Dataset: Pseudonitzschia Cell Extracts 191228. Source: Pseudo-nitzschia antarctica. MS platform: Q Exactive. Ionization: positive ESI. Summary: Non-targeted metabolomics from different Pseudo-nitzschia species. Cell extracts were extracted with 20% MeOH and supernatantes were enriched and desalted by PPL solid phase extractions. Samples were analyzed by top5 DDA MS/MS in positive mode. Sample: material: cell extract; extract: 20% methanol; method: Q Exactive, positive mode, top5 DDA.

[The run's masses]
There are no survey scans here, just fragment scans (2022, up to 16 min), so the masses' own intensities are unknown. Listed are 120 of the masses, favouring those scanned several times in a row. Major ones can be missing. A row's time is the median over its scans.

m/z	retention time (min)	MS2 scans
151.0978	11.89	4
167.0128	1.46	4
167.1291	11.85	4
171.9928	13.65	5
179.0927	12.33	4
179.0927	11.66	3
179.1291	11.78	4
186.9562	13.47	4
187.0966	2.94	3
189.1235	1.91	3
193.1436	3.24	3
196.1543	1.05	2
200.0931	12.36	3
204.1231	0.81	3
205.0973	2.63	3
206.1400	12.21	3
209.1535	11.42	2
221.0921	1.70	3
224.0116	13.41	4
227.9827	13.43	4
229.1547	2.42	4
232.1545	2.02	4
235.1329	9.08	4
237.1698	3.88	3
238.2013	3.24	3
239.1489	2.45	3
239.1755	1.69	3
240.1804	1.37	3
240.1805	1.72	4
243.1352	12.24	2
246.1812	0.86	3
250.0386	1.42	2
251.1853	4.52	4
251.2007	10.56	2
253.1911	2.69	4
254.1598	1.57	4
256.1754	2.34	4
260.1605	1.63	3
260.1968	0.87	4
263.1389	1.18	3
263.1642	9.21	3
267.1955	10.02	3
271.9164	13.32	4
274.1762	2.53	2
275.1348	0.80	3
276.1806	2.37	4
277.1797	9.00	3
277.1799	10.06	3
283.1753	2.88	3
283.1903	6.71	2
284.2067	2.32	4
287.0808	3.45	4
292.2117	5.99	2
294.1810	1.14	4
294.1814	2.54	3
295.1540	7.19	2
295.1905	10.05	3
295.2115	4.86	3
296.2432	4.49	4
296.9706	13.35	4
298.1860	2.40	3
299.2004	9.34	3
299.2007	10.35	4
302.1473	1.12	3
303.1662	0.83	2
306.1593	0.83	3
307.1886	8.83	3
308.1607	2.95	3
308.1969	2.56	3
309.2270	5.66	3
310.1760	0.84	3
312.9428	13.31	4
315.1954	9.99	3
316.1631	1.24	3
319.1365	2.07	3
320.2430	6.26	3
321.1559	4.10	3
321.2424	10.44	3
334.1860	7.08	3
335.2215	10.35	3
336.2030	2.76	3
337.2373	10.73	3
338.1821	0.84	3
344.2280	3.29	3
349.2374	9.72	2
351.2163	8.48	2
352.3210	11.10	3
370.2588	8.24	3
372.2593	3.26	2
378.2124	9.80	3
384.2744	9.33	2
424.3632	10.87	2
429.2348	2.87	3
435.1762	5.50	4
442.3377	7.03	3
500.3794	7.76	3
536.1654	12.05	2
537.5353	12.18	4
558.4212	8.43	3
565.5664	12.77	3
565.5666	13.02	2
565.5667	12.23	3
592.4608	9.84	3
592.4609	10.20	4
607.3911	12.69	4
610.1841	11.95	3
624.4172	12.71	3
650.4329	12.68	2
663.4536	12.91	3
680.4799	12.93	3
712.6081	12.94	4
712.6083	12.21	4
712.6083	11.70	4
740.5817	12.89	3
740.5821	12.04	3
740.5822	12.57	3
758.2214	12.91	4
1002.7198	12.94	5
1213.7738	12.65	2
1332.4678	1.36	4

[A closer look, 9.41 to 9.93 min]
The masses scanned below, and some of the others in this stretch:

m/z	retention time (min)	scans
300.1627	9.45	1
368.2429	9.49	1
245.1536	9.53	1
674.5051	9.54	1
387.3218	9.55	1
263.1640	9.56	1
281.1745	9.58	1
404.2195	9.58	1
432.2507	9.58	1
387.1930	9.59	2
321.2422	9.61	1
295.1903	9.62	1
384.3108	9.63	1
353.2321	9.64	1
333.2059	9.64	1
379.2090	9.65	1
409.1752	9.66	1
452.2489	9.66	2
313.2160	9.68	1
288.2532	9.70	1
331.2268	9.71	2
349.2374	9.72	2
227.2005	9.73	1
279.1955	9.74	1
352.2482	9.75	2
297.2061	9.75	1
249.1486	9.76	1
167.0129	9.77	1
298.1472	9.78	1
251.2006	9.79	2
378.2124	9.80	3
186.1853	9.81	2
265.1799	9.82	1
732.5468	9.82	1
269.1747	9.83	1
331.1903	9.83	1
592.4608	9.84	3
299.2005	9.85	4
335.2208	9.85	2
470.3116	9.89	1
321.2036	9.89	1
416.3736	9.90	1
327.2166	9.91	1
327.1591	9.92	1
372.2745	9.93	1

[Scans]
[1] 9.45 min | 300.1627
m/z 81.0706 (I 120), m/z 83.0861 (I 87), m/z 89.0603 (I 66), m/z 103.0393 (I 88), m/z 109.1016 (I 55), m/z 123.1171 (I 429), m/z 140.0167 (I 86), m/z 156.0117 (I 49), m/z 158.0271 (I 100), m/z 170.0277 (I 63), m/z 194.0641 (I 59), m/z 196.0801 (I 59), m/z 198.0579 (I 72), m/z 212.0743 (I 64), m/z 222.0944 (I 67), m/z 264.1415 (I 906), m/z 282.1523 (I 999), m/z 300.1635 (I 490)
Ion C15H26NO3S+, likely [M+H]+ of C15H25NO3S; structure open.
Peaks: 81.0706 C6H9+; 83.0861 C6H11+; 103.0393 C4H7O3+ (C11H19NS lost); 109.1016 C8H13+ (C7H13NO3S lost); 123.1171 C9H15+ (C6H11NO3S lost); 140.0167 C6H6NOS+ (C9H20O2 lost); 156.0117 C6H6NO2S+ (C9H20O lost); 158.0271 C6H8NO2S+ (C9H18O lost); 170.0277 C7H8NO2S+ (C8H18O lost); 196.0801 C10H14NOS+ (C5H12O2 lost); 198.0579 C9H12NO2S+ (C6H14O lost); 212.0743 C10H14NO2S+ (C5H12O lost); 222.0944 C12H16NOS+; 264.1415 C15H22NOS+ (2 H2O lost); 282.1523 C15H24NO2S+ (H2O lost); 300.1635 C15H26NO3S+ (precursor)

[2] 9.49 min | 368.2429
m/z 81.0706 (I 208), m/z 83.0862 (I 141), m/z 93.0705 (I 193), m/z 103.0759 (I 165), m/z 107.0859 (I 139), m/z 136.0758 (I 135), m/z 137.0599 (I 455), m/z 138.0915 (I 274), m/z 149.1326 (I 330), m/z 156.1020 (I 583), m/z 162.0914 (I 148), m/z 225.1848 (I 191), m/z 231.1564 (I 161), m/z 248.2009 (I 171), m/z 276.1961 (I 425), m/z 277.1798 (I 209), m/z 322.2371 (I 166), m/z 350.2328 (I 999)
Composition C20H34NO5+; not identified further.
Peaks: 81.0706 C6H9+; 83.0862 C6H11+; 93.0705 C7H9+; 103.0759 C5H11O2+; 107.0859 C8H11+; 136.0758 C8H10NO+; 137.0599 C8H9O2+; 138.0915 C8H12NO+; 149.1326 C11H17+; 156.1020 C8H14NO2+; 162.0914 C10H12NO+; 225.1848 C14H25O2+ (C6H9NO3 lost); 248.2009 C16H26NO+ (C4H8O4 lost); 276.1961 C17H26NO2+ (C3H8O3 lost); 277.1798 C17H25O3+ (C3H9NO2 lost); 350.2328 C20H32NO4+ (H2O lost)

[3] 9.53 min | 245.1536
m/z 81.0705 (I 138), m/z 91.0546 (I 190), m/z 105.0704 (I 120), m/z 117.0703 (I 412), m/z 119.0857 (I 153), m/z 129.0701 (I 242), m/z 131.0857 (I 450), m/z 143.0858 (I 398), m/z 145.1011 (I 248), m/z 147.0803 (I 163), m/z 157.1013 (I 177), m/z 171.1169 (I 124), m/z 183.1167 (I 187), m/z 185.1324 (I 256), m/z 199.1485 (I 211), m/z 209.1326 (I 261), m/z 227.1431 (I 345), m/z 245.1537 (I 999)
Composition C16H21O2+; not identified further.
Peaks: 81.0705 C6H9+ (C10H12O2 lost); 91.0546 C7H7+ (C9H14O2 lost); 105.0704 C8H9+ (C8H12O2 lost); 117.0703 C9H9+ (C7H12O2 lost); 119.0857 C9H11+ (C7H10O2 lost); 129.0701 C10H9+ (C6H12O2 lost); 131.0857 C10H11+ (C6H10O2 lost); 143.0858 C11H11+ (C5H10O2 lost); 145.1011 C11H13+ (C5H8O2 lost); 147.0803 C10H11O+ (C6H10O lost); 157.1013 C12H13+ (C4H8O2 lost); 171.1169 C13H15+ (C3H6O2 lost); 183.1167 C14H15+ (C2H6O2 lost); 185.1324 C14H17+ (C2H4O2 lost); 199.1485 C15H19+ (CH2O2 lost); 209.1326 C16H17+ (2 H2O lost); 227.1431 C16H19O+ (H2O lost); 245.1537 C16H21O2+ (precursor)

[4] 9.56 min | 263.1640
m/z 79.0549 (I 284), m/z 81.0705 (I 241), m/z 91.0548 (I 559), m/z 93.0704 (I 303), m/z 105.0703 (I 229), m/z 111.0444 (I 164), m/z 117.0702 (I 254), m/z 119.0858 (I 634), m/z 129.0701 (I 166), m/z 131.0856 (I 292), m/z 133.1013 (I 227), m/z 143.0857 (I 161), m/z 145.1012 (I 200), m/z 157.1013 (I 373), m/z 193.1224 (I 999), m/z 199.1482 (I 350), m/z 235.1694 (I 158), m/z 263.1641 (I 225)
Composition C16H23O3+; not identified further.
Peaks: 79.0549 C6H7+ (C10H16O3 lost); 81.0705 C6H9+ (C10H14O3 lost); 91.0548 C7H7+ (C9H16O3 lost); 93.0704 C7H9+ (C9H14O3 lost); 105.0703 C8H9+ (C8H14O3 lost); 111.0444 C6H7O2+ (C10H16O lost); 117.0702 C9H9+ (C7H14O3 lost); 119.0858 C9H11+ (C7H12O3 lost); 129.0701 C10H9+ (C6H14O3 lost); 131.0856 C10H11+ (C6H12O3 lost); 133.1013 C10H13+ (C6H10O3 lost); 143.0857 C11H11+ (C5H12O3 lost); 145.1012 C11H13+ (C5H10O3 lost); 157.1013 C12H13+ (C4H10O3 lost); 193.1224 C12H17O2+ (C4H6O lost); 199.1482 C15H19+ (CH2O2 + H2O lost); 235.1694 C15H23O2+ (CO lost); 263.1641 C16H23O3+ (precursor)

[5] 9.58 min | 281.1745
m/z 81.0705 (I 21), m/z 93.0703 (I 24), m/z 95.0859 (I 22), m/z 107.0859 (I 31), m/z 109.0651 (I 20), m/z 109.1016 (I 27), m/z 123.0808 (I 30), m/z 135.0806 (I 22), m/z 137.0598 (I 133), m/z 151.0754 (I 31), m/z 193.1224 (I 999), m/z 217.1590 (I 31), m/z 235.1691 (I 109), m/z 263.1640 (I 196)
Composition C16H25O4+; not identified further.
Peaks: 137.0598 C8H9O2+ (C8H16O2 lost); 193.1224 C12H17O2+ (C4H8O2 lost); 235.1691 C15H23O2+ (CH2O2 lost); 263.1640 C16H23O3+ (H2O lost)

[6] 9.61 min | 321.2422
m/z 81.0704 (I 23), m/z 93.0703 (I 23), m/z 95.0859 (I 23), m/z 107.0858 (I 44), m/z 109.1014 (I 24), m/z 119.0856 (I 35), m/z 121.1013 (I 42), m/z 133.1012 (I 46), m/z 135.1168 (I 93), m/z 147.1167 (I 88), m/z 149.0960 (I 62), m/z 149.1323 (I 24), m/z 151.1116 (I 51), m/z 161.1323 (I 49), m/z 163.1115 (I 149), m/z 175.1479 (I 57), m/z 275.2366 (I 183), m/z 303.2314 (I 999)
Ion C20H33O3+, likely [M+H]+ of C20H32O3; structure open.

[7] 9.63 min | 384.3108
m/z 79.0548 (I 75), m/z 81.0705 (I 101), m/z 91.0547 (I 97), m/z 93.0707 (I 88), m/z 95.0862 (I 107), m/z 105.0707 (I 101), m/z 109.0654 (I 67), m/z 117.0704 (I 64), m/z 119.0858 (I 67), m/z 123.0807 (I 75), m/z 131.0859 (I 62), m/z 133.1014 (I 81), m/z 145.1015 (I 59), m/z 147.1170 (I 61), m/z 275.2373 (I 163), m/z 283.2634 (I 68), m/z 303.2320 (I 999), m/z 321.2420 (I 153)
Composition C22H42NO4+; not identified further.
Peaks: 79.0548 C6H7+; 81.0705 C6H9+; 91.0547 C7H7+; 93.0707 C7H9+; 95.0862 C7H11+; 105.0707 C8H9+; 109.0654 C7H9O+; 117.0704 C9H9+; 119.0858 C9H11+; 123.0807 C8H11O+; 131.0859 C10H11+; 133.1014 C10H13+; 145.1015 C11H13+; 147.1170 C11H15+; 275.2373 C19H31O+; 283.2634 C18H35O2+ (C4H7NO2 lost); 303.2320 C20H31O2+

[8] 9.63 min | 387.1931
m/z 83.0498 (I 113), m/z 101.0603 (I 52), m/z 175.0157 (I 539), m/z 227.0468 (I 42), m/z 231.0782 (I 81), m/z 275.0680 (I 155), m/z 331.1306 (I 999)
Composition C21H32KO4+; not identified further. Another ion of the same compound would help confirm this.
Peaks: 83.0498 C5H7O+; 101.0603 C5H9O2+; 175.0157 C8H8KO2+; 227.0468 C12H12KO2+ (C9H20O2 lost); 231.0782 C12H16KO2+ (C9H16O2 lost); 275.0680 C13H16KO4+ (C8H16 lost); 331.1306 C17H24KO4+ (C4H8 lost)

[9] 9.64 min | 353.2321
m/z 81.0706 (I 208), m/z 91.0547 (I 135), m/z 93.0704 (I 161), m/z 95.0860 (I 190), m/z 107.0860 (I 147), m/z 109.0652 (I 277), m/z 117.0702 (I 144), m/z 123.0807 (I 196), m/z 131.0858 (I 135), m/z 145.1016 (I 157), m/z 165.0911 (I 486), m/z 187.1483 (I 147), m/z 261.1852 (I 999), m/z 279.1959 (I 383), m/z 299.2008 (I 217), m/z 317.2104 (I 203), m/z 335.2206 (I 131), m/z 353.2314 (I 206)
Composition C20H33O5+; not identified further.
Peaks: 81.0706 C6H9+; 91.0547 C7H7+; 93.0704 C7H9+; 95.0860 C7H11+; 107.0860 C8H11+; 109.0652 C7H9O+; 117.0702 C9H9+; 123.0807 C8H11O+; 131.0858 C10H11+; 145.1016 C11H13+; 165.0911 C10H13O2+ (C10H20O3 lost); 187.1483 C14H19+ (C6H14O5 lost); 261.1852 C17H25O2+ (C3H8O3 lost); 279.1959 C17H27O3+ (C3H6O2 lost); 299.2008 C20H27O2+ (3 H2O lost); 353.2314 C20H33O5+ (precursor)

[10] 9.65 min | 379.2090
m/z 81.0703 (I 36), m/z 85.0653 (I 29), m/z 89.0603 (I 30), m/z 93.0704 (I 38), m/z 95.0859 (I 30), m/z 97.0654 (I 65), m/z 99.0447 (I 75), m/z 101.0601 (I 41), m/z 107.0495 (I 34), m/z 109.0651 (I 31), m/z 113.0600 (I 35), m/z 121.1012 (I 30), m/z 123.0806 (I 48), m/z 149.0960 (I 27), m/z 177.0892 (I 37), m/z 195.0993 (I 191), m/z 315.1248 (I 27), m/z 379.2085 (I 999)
Best ion formula, uncertain: C19H32NaO6+.
Peaks: 81.0703 C6H9+; 85.0653 C5H9O+; 89.0603 C4H9O2+; 93.0704 C7H9+; 95.0859 C7H11+; 97.0654 C6H9O+; 99.0447 C5H7O2+; 101.0601 C5H9O2+; 107.0495 C7H7O+; 109.0651 C7H9O+; 113.0600 C6H9O2+; 121.1012 C9H13+; 123.0806 C8H11O+; 149.0960 C10H13O+; 177.0892 C9H14NaO2+; 195.0993 C9H16NaO3+ (C10H16O3 lost); 379.2085 C19H32NaO6+ (precursor)

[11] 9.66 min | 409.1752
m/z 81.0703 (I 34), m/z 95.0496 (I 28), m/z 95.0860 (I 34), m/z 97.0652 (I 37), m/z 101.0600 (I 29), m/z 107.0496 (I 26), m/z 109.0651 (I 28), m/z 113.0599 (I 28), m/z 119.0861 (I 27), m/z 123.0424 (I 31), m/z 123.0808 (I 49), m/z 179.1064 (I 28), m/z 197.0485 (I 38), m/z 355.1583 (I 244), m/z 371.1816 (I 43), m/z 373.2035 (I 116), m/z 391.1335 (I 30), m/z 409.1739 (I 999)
Small ions: 123.0808 C8H11O+, 119.0861 C9H11+, 113.0599 C6H9O2+, 109.0651 C7H9O+, 107.0496 C7H7O+, 101.0600 C5H9O2+, 97.0652 C6H9O+, 95.0860 C7H11+, 95.0496 C6H7O+, 81.0703 C6H9+.

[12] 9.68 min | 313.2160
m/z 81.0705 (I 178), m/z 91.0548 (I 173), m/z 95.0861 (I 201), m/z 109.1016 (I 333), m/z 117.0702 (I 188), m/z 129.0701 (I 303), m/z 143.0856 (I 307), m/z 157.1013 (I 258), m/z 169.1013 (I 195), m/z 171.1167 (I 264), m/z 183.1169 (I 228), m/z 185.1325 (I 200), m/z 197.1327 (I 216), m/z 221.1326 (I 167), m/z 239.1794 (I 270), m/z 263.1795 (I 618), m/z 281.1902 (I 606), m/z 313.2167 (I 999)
Composition C21H29O2+; not identified further.
Peaks: 81.0705 C6H9+; 91.0548 C7H7+; 95.0861 C7H11+; 109.1016 C8H13+; 117.0702 C9H9+ (C12H20O2 lost); 129.0701 C10H9+ (C11H20O2 lost); 143.0856 C11H11+ (C10H18O2 lost); 157.1013 C12H13+ (C9H16O2 lost); 169.1013 C13H13+ (C8H16O2 lost); 171.1167 C13H15+ (C8H14O2 lost); 183.1169 C14H15+ (C7H14O2 lost); 185.1325 C14H17+ (C7H12O2 lost); 197.1327 C15H17+ (C6H12O2 lost); 239.1794 C18H23+ (C3H6O2 lost); 263.1795 C20H23+; 281.1902 C20H25O+ (CH4O lost); 313.2167 C21H29O2+ (precursor)

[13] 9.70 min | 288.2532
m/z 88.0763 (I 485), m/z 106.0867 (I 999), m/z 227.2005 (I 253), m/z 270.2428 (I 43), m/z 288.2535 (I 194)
[M+H]+ of C16H33NO3: Lauryl diethanolamide, CCCCCCCCCCCC(=O)N(CCO)CCO, or an isomer much like it. Likely class: Fatty Acyls.
Peaks: 88.0763 C4H10NO+; 106.0867 C4H12NO2+ (C12H22O lost); 227.2005 C14H27O2+ (C2H7NO lost); 270.2428 C16H32NO2+ (H2O lost); 288.2535 C16H34NO3+ (precursor)
Ranked candidates for C16H33NO3 [M+H]+: Lauryl diethanolamide, CCCCCCCCCCCC(=O)N(CCO)CCO 16%; not listed 84%

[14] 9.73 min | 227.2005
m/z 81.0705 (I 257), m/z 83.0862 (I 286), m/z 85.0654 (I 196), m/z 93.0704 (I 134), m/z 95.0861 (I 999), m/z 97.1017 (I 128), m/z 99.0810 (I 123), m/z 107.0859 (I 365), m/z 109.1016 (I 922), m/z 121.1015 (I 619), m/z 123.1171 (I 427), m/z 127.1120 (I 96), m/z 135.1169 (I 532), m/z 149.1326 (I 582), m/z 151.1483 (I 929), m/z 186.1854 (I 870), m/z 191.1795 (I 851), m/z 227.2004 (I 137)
Composition C14H27O2+; not identified further.
Peaks: 81.0705 C6H9+ (C8H18O2 lost); 83.0862 C6H11+ (C8H16O2 lost); 85.0654 C5H9O+ (C9H18O lost); 93.0704 C7H9+; 95.0861 C7H11+ (C7H16O2 lost); 97.1017 C7H13+ (C7H14O2 lost); 99.0810 C6H11O+ (C8H16O lost); 107.0859 C8H11+; 109.1016 C8H13+ (C6H14O2 lost); 121.1015 C9H13+; 123.1171 C9H15+ (C5H12O2 lost); 127.1120 C8H15O+ (C6H12O lost); 149.1326 C11H17+; 151.1483 C11H19+ (C3H8O2 lost); 191.1795 C14H23+ (2 H2O lost); 227.2004 C14H27O2+ (precursor)

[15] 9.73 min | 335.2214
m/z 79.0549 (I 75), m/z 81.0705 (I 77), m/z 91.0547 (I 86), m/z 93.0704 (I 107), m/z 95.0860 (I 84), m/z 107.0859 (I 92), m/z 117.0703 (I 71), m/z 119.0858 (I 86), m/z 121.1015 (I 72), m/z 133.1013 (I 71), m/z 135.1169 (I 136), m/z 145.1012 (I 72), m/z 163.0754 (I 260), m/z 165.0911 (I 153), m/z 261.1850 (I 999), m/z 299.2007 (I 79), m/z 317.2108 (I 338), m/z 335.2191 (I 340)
Ion C20H31O4+, likely [M+H]+ of C20H30O4; structure open.
Peaks: 79.0549 C6H7+; 81.0705 C6H9+; 91.0547 C7H7+; 93.0704 C7H9+; 95.0860 C7H11+; 107.0859 C8H11+; 117.0703 C9H9+; 119.0858 C9H11+; 121.1015 C9H13+; 133.1013 C10H13+; 135.1169 C10H15+; 145.1012 C11H13+ (C9H18O4 lost); 163.0754 C10H11O2+ (C10H20O2 lost); 165.0911 C10H13O2+ (C10H18O2 lost); 261.1850 C17H25O2+ (C3H6O2 lost); 299.2007 C20H27O2+ (2 H2O lost); 335.2191 C20H31O4+ (precursor)

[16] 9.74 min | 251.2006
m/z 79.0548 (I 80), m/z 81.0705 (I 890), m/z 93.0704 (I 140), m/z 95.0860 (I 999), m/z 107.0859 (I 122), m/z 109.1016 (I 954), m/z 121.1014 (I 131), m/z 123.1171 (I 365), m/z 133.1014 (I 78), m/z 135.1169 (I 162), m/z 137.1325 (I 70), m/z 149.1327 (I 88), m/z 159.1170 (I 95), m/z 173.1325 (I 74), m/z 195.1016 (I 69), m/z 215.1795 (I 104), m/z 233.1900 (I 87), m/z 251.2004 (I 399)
Composition C16H27O2+; not identified further. Likely class: Fatty Acyls.
Peaks: 79.0548 C6H7+ (C10H20O2 lost); 81.0705 C6H9+ (C10H18O2 lost); 93.0704 C7H9+ (C9H18O2 lost); 95.0860 C7H11+ (C9H16O2 lost); 107.0859 C8H11+ (C8H16O2 lost); 109.1016 C8H13+ (C8H14O2 lost); 121.1014 C9H13+ (C7H14O2 lost); 123.1171 C9H15+ (C7H12O2 lost); 133.1014 C10H13+ (C6H14O2 lost); 135.1169 C10H15+ (C6H12O2 lost); 137.1325 C10H17+ (C6H10O2 lost); 149.1327 C11H17+ (C5H10O2 lost); 173.1325 C13H17+; 215.1795 C16H23+ (2 H2O lost); 233.1900 C16H25O+ (H2O lost); 251.2004 C16H27O2+ (precursor)

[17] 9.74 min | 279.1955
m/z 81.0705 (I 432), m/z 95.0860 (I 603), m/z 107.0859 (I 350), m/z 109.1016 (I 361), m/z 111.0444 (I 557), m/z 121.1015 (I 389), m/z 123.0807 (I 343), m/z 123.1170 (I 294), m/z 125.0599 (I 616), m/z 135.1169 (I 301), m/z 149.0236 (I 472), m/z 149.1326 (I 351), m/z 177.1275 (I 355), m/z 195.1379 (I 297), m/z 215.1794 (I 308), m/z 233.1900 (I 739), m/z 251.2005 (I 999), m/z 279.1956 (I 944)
Composition C17H27O3+; not identified further.
Peaks: 81.0705 C6H9+ (C11H18O3 lost); 95.0860 C7H11+ (C10H16O3 lost); 107.0859 C8H11+ (C9H16O3 lost); 109.1016 C8H13+ (C9H14O3 lost); 111.0444 C6H7O2+ (C11H20O lost); 121.1015 C9H13+ (C8H14O3 lost); 123.0807 C8H11O+ (C9H16O2 lost); 123.1170 C9H15+ (C8H12O3 lost); 125.0599 C7H9O2+ (C10H18O lost); 135.1169 C10H15+ (C7H12O3 lost); 149.1326 C11H17+ (C6H10O3 lost); 177.1275 C12H17O+ (C5H10O2 lost); 195.1379 C12H19O2+ (C5H8O lost); 215.1794 C16H23+ (CH2O2 + H2O lost); 233.1900 C16H25O+ (CH2O2 lost); 251.2005 C16H27O2+ (CO lost); 279.1956 C17H27O3+ (precursor)

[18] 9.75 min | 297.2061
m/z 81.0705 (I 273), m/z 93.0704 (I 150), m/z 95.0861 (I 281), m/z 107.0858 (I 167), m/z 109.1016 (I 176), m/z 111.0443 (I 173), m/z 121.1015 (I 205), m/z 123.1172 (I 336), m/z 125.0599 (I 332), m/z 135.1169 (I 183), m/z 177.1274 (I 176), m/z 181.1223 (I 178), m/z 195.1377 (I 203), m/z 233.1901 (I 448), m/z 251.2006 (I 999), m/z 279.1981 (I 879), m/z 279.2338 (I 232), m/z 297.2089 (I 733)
Precursor loses CH2O2 to 251.2006, CH2O2 + H2O to 233.1901. Small ions: 135.1169 C10H15+, 125.0599 C7H9O2+, 123.1172 C9H15+, 121.1015 C9H13+, 111.0443 C6H7O2+, 109.1016 C8H13+, 107.0858 C8H11+, 95.0861 C7H11+, 93.0704 C7H9+, 81.0705 C6H9+.

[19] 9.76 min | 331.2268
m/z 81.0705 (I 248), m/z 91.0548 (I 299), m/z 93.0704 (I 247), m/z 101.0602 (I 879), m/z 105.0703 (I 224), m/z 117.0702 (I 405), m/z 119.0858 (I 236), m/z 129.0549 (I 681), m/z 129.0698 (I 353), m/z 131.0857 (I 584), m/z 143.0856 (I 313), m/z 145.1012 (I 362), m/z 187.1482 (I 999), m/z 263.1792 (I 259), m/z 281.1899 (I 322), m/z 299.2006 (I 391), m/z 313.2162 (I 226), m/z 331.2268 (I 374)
Composition C21H31O3+; not identified further.
Peaks: 81.0705 C6H9+; 91.0548 C7H7+; 93.0704 C7H9+; 101.0602 C5H9O2+; 105.0703 C8H9+; 117.0702 C9H9+; 119.0858 C9H11+; 129.0549 C6H9O3+; 129.0698 C10H9+; 131.0857 C10H11+; 143.0856 C11H11+ (C10H20O3 lost); 145.1012 C11H13+ (C10H18O3 lost); 187.1482 C14H19+ (C7H12O3 lost); 281.1899 C20H25O+; 299.2006 C20H27O2+ (CH4O lost); 313.2162 C21H29O2+ (H2O lost); 331.2268 C21H31O3+ (precursor)

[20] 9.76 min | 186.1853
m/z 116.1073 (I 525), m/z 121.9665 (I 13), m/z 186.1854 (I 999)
Ion C11H24NO+, likely [M+H]+ of C11H23NO; structure open.
Peaks: 116.1073 C6H14NO+ (C5H10 lost); 186.1854 C11H24NO+ (precursor)
Ranked candidates for C11H23NO [M+H]+: 4-methyl-N-(2-methylbutyl)pentanamide, CCC(C)CNC(=O)CCC(C)C 18%; CCC(C)CNC(=O)C(C)C(C)C (in silico) 7%; N-[(2S)-2-methylbutyl]hexanamide, CCCCCC(=O)NCC(C)CC 3%; not listed 72%

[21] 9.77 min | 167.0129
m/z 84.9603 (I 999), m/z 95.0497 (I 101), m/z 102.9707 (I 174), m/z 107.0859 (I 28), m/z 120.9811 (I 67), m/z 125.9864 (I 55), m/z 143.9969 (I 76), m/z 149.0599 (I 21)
Likely inorganic or metal-containing ion.

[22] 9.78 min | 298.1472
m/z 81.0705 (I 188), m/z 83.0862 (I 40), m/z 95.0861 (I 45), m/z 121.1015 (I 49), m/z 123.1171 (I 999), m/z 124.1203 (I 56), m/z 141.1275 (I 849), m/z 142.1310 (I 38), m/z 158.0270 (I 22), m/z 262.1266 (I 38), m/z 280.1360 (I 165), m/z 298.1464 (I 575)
Best ion formula, uncertain: C15H24NO3S+.
Peaks: 81.0705 C6H9+; 83.0862 C6H11+; 95.0861 C7H11+; 121.1015 C9H13+ (C6H11NO3S lost); 123.1171 C9H15+ (C6H9NO3S lost); 141.1275 C9H17O+ (C6H7NO2S lost); 298.1464 C15H24NO3S+ (precursor)

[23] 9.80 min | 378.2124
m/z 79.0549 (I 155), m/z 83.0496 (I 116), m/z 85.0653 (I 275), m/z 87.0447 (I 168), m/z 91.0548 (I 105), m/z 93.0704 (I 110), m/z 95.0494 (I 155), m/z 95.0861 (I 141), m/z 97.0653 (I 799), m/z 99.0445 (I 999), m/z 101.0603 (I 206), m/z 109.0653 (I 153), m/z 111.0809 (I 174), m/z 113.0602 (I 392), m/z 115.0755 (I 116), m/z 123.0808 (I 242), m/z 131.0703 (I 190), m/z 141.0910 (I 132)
Composition C17H32NO8+; not identified further.
Peaks: 79.0549 C6H7+; 83.0496 C5H7O+; 85.0653 C5H9O+; 87.0447 C4H7O2+; 91.0548 C7H7+; 93.0704 C7H9+; 95.0494 C6H7O+; 95.0861 C7H11+; 97.0653 C6H9O+; 99.0445 C5H7O2+; 101.0603 C5H9O2+; 109.0653 C7H9O+; 111.0809 C7H11O+; 113.0602 C6H9O2+; 115.0755 C6H11O2+; 123.0808 C8H11O+; 131.0703 C6H11O3+; 141.0910 C8H13O2+
Ranked candidates for C17H28O8 [M+NH4]+: C(OCC(COCC1CO1)(COCC1CO1)COCC1CO1)C1CO1 25%; not listed 75%

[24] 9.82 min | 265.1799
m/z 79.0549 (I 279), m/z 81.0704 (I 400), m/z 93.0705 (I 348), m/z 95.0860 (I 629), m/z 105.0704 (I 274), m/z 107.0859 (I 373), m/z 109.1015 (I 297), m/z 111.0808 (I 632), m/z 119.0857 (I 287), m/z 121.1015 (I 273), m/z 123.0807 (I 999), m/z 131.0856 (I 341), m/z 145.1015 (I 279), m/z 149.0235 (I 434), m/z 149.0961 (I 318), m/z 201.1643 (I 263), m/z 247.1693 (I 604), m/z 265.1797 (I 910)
Composition C16H25O3+; not identified further.
Peaks: 79.0549 C6H7+ (C10H18O3 lost); 81.0704 C6H9+ (C10H16O3 lost); 93.0705 C7H9+ (C9H16O3 lost); 95.0860 C7H11+ (C9H14O3 lost); 105.0704 C8H9+ (C8H16O3 lost); 107.0859 C8H11+ (C8H14O3 lost); 109.1015 C8H13+ (C8H12O3 lost); 111.0808 C7H11O+ (C9H14O2 lost); 119.0857 C9H11+ (C7H14O3 lost); 121.1015 C9H13+ (C7H12O3 lost); 123.0807 C8H11O+ (C8H14O2 lost); 131.0856 C10H11+ (C6H14O3 lost); 145.1015 C11H13+ (C5H12O3 lost); 149.0961 C10H13O+ (C6H12O2 lost); 201.1643 C15H21+ (CH2O2 + H2O lost); 247.1693 C16H23O2+ (H2O lost); 265.1797 C16H25O3+ (precursor)

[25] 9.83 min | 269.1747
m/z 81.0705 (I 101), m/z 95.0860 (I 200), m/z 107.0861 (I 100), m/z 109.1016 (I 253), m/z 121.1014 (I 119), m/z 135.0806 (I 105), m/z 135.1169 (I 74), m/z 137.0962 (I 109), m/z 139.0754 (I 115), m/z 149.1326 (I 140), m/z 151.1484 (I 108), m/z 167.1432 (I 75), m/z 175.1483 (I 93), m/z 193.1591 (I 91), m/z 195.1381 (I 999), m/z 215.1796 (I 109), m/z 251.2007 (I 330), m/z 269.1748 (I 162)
Composition C15H25O4+; not identified further.
Peaks: 81.0705 C6H9+ (C9H16O4 lost); 95.0860 C7H11+ (C8H14O4 lost); 107.0861 C8H11+ (C7H14O4 lost); 109.1016 C8H13+ (C7H12O4 lost); 121.1014 C9H13+ (C6H12O4 lost); 135.0806 C9H11O+ (C6H14O3 lost); 135.1169 C10H15+ (C5H10O4 lost); 137.0962 C9H13O+ (C6H12O3 lost); 139.0754 C8H11O2+ (C7H14O2 lost); 149.1326 C11H17+ (C4H8O4 lost); 151.1484 C11H19+ (C4H6O4 lost); 167.1432 C11H19O+ (C4H6O3 lost); 175.1483 C13H19+ (C2H6O4 lost); 193.1591 C13H21O+ (C2H4O3 lost); 195.1381 C12H19O2+ (C3H6O2 lost); 269.1748 C15H25O4+ (precursor)

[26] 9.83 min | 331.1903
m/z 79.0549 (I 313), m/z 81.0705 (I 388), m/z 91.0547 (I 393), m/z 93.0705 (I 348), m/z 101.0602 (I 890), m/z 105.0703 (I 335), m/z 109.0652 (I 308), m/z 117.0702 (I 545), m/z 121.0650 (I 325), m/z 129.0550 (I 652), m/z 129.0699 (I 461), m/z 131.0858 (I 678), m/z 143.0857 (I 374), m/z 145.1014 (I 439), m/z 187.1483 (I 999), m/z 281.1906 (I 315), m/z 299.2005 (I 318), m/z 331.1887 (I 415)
Composition C20H27O4+; not identified further.
Peaks: 79.0549 C6H7+; 81.0705 C6H9+; 91.0547 C7H7+; 93.0705 C7H9+; 101.0602 C5H9O2+; 105.0703 C8H9+; 109.0652 C7H9O+; 117.0702 C9H9+; 121.0650 C8H9O+; 129.0550 C6H9O3+; 129.0699 C10H9+; 131.0858 C10H11+; 143.0857 C11H11+ (C9H16O4 lost); 145.1014 C11H13+ (C9H14O4 lost); 187.1483 C14H19+ (C6H8O4 lost); 331.1887 C20H27O4+ (precursor)

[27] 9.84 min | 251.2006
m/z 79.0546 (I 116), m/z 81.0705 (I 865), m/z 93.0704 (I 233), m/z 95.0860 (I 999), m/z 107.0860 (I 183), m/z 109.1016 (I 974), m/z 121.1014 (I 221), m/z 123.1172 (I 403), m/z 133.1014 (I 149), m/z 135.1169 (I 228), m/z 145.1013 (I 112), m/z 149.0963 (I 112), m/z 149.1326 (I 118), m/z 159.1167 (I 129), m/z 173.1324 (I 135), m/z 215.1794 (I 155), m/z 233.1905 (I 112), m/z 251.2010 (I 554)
Composition C16H27O2+; not identified further.
Peaks: 79.0546 C6H7+ (C10H20O2 lost); 81.0705 C6H9+ (C10H18O2 lost); 93.0704 C7H9+ (C9H18O2 lost); 95.0860 C7H11+ (C9H16O2 lost); 107.0860 C8H11+ (C8H16O2 lost); 109.1016 C8H13+ (C8H14O2 lost); 121.1014 C9H13+ (C7H14O2 lost); 123.1172 C9H15+ (C7H12O2 lost); 133.1014 C10H13+ (C6H14O2 lost); 135.1169 C10H15+ (C6H12O2 lost); 149.0963 C10H13O+ (C6H14O lost); 149.1326 C11H17+ (C5H10O2 lost); 173.1324 C13H17+; 215.1794 C16H23+ (2 H2O lost); 233.1905 C16H25O+ (H2O lost); 251.2010 C16H27O2+ (precursor)

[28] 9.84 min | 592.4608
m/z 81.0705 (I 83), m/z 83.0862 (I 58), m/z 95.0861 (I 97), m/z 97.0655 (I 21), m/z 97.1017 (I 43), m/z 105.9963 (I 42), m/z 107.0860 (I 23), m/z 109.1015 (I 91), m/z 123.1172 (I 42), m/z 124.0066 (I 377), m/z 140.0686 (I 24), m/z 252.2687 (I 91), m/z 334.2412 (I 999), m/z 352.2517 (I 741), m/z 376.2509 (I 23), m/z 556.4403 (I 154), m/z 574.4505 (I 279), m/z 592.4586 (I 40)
Ion C32H66NO6S+, likely [M+H]+ of C32H65NO6S; structure open. Likely class: Fatty Acyls.
Peaks: 81.0705 C6H9+; 83.0862 C6H11+; 95.0861 C7H11+; 97.1017 C7H13+; 105.9963 C2H4NO2S+; 109.1015 C8H13+; 123.1172 C9H15+; 124.0066 C2H6NO3S+; 252.2687 C17H34N+; 334.2412 C17H36NO3S+; 352.2517 C17H38NO4S+; 556.4403 C32H62NO4S+ (2 H2O lost); 574.4505 C32H64NO5S+ (H2O lost); 592.4586 C32H66NO6S+ (precursor)
Ranked candidates for C32H65NO6S [M+H]+: CC(C)CCCCCCCCCCCC(O)C(CS(=O)(=O)O)NC(=O)C(O)CCCCCCCCCCC(C)C 23%; CCCCCCCCCCCCCCC(O)C(CS(=O)(=O)O)NC(=O)C(O)CCCCCCCCCCCCC 3%; not listed 74%

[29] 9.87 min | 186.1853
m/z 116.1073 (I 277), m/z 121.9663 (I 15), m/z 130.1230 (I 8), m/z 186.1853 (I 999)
Ion C11H24NO+, likely [M+H]+ of C11H23NO; structure open.
Peaks: 116.1073 C6H14NO+ (C5H10 lost); 186.1853 C11H24NO+ (precursor)

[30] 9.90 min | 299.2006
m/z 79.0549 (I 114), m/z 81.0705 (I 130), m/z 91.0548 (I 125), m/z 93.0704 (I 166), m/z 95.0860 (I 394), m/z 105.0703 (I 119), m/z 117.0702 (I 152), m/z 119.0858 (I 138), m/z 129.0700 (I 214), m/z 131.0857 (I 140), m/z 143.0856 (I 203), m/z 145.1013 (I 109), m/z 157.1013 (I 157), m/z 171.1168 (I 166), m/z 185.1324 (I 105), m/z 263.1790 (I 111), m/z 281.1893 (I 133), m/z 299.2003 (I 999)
Appears at about the same time as scan 15, and together they fit one molecule, C20H30O4, as [M+H]+ there and [M+H-2H2O]+ here. So this ion is probably C20H27O2+.
Peaks: 79.0549 C6H7+; 81.0705 C6H9+; 91.0548 C7H7+; 93.0704 C7H9+; 95.0860 C7H11+; 105.0703 C8H9+ (C12H18O2 lost); 117.0702 C9H9+ (C11H18O2 lost); 119.0858 C9H11+ (C11H16O2 lost); 129.0700 C10H9+ (C10H18O2 lost); 131.0857 C10H11+ (C10H16O2 lost); 143.0856 C11H11+ (C9H16O2 lost); 145.1013 C11H13+ (C9H14O2 lost); 157.1013 C12H13+ (C8H14O2 lost); 171.1168 C13H15+ (C7H12O2 lost); 185.1324 C14H17+ (C6H10O2 lost); 299.2003 C20H27O2+ (precursor)

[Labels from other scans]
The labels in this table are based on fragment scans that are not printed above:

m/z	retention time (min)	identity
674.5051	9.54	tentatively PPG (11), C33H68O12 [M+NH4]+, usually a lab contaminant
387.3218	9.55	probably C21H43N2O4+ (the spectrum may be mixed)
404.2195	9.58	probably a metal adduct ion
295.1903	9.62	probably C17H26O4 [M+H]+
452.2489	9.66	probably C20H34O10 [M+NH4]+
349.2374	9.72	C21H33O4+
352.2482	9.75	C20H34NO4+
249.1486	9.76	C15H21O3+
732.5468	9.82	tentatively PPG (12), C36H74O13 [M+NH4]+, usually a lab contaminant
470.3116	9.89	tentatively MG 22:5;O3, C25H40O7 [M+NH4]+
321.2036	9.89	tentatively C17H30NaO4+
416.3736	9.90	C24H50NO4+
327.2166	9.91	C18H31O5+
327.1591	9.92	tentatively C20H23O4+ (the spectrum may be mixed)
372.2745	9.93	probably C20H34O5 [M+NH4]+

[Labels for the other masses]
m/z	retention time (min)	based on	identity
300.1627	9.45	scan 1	probably C15H25NO3S [M+H]+
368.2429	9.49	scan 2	C20H34NO5+
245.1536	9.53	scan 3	C16H21O2+
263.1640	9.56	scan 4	C16H23O3+
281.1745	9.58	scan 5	C16H25O4+
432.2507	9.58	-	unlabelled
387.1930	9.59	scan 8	probably C21H32KO4+
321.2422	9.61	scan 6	probably C20H32O3 [M+H]+
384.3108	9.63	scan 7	C22H42NO4+
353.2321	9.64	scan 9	C20H33O5+
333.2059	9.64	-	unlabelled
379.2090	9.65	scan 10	tentatively C19H32NaO6+
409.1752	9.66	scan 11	unlabelled
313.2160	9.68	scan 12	C21H29O2+
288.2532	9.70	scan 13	Lauryl diethanolamide or an isomer, C16H33NO3 [M+H]+, usually a lab contaminant
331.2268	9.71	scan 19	C21H31O3+
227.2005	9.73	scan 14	C14H27O2+
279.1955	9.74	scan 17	C17H27O3+
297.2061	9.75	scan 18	unlabelled
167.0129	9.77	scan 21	probably an inorganic or metal-containing ion
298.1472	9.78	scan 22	tentatively C15H24NO3S+
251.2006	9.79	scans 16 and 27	C16H27O2+
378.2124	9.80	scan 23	C17H32NO8+
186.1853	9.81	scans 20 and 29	probably C11H23NO [M+H]+
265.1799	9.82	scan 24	C16H25O3+
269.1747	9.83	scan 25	C15H25O4+
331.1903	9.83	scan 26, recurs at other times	C20H27O4+ (perhaps background, or a peak's tail)
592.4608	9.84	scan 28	probably C32H65NO6S [M+H]+
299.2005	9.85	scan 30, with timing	probably [M+H-2H2O]+ of the molecule that gives 335.2208 (C20H30O4)
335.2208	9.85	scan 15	probably C20H30O4 [M+H]+

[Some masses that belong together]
- At 9.85 min, 2 masses probably come from one molecule, C20H30O4: 335.2208 [M+H]+ and 299.2005 [M+H-2H2O]+.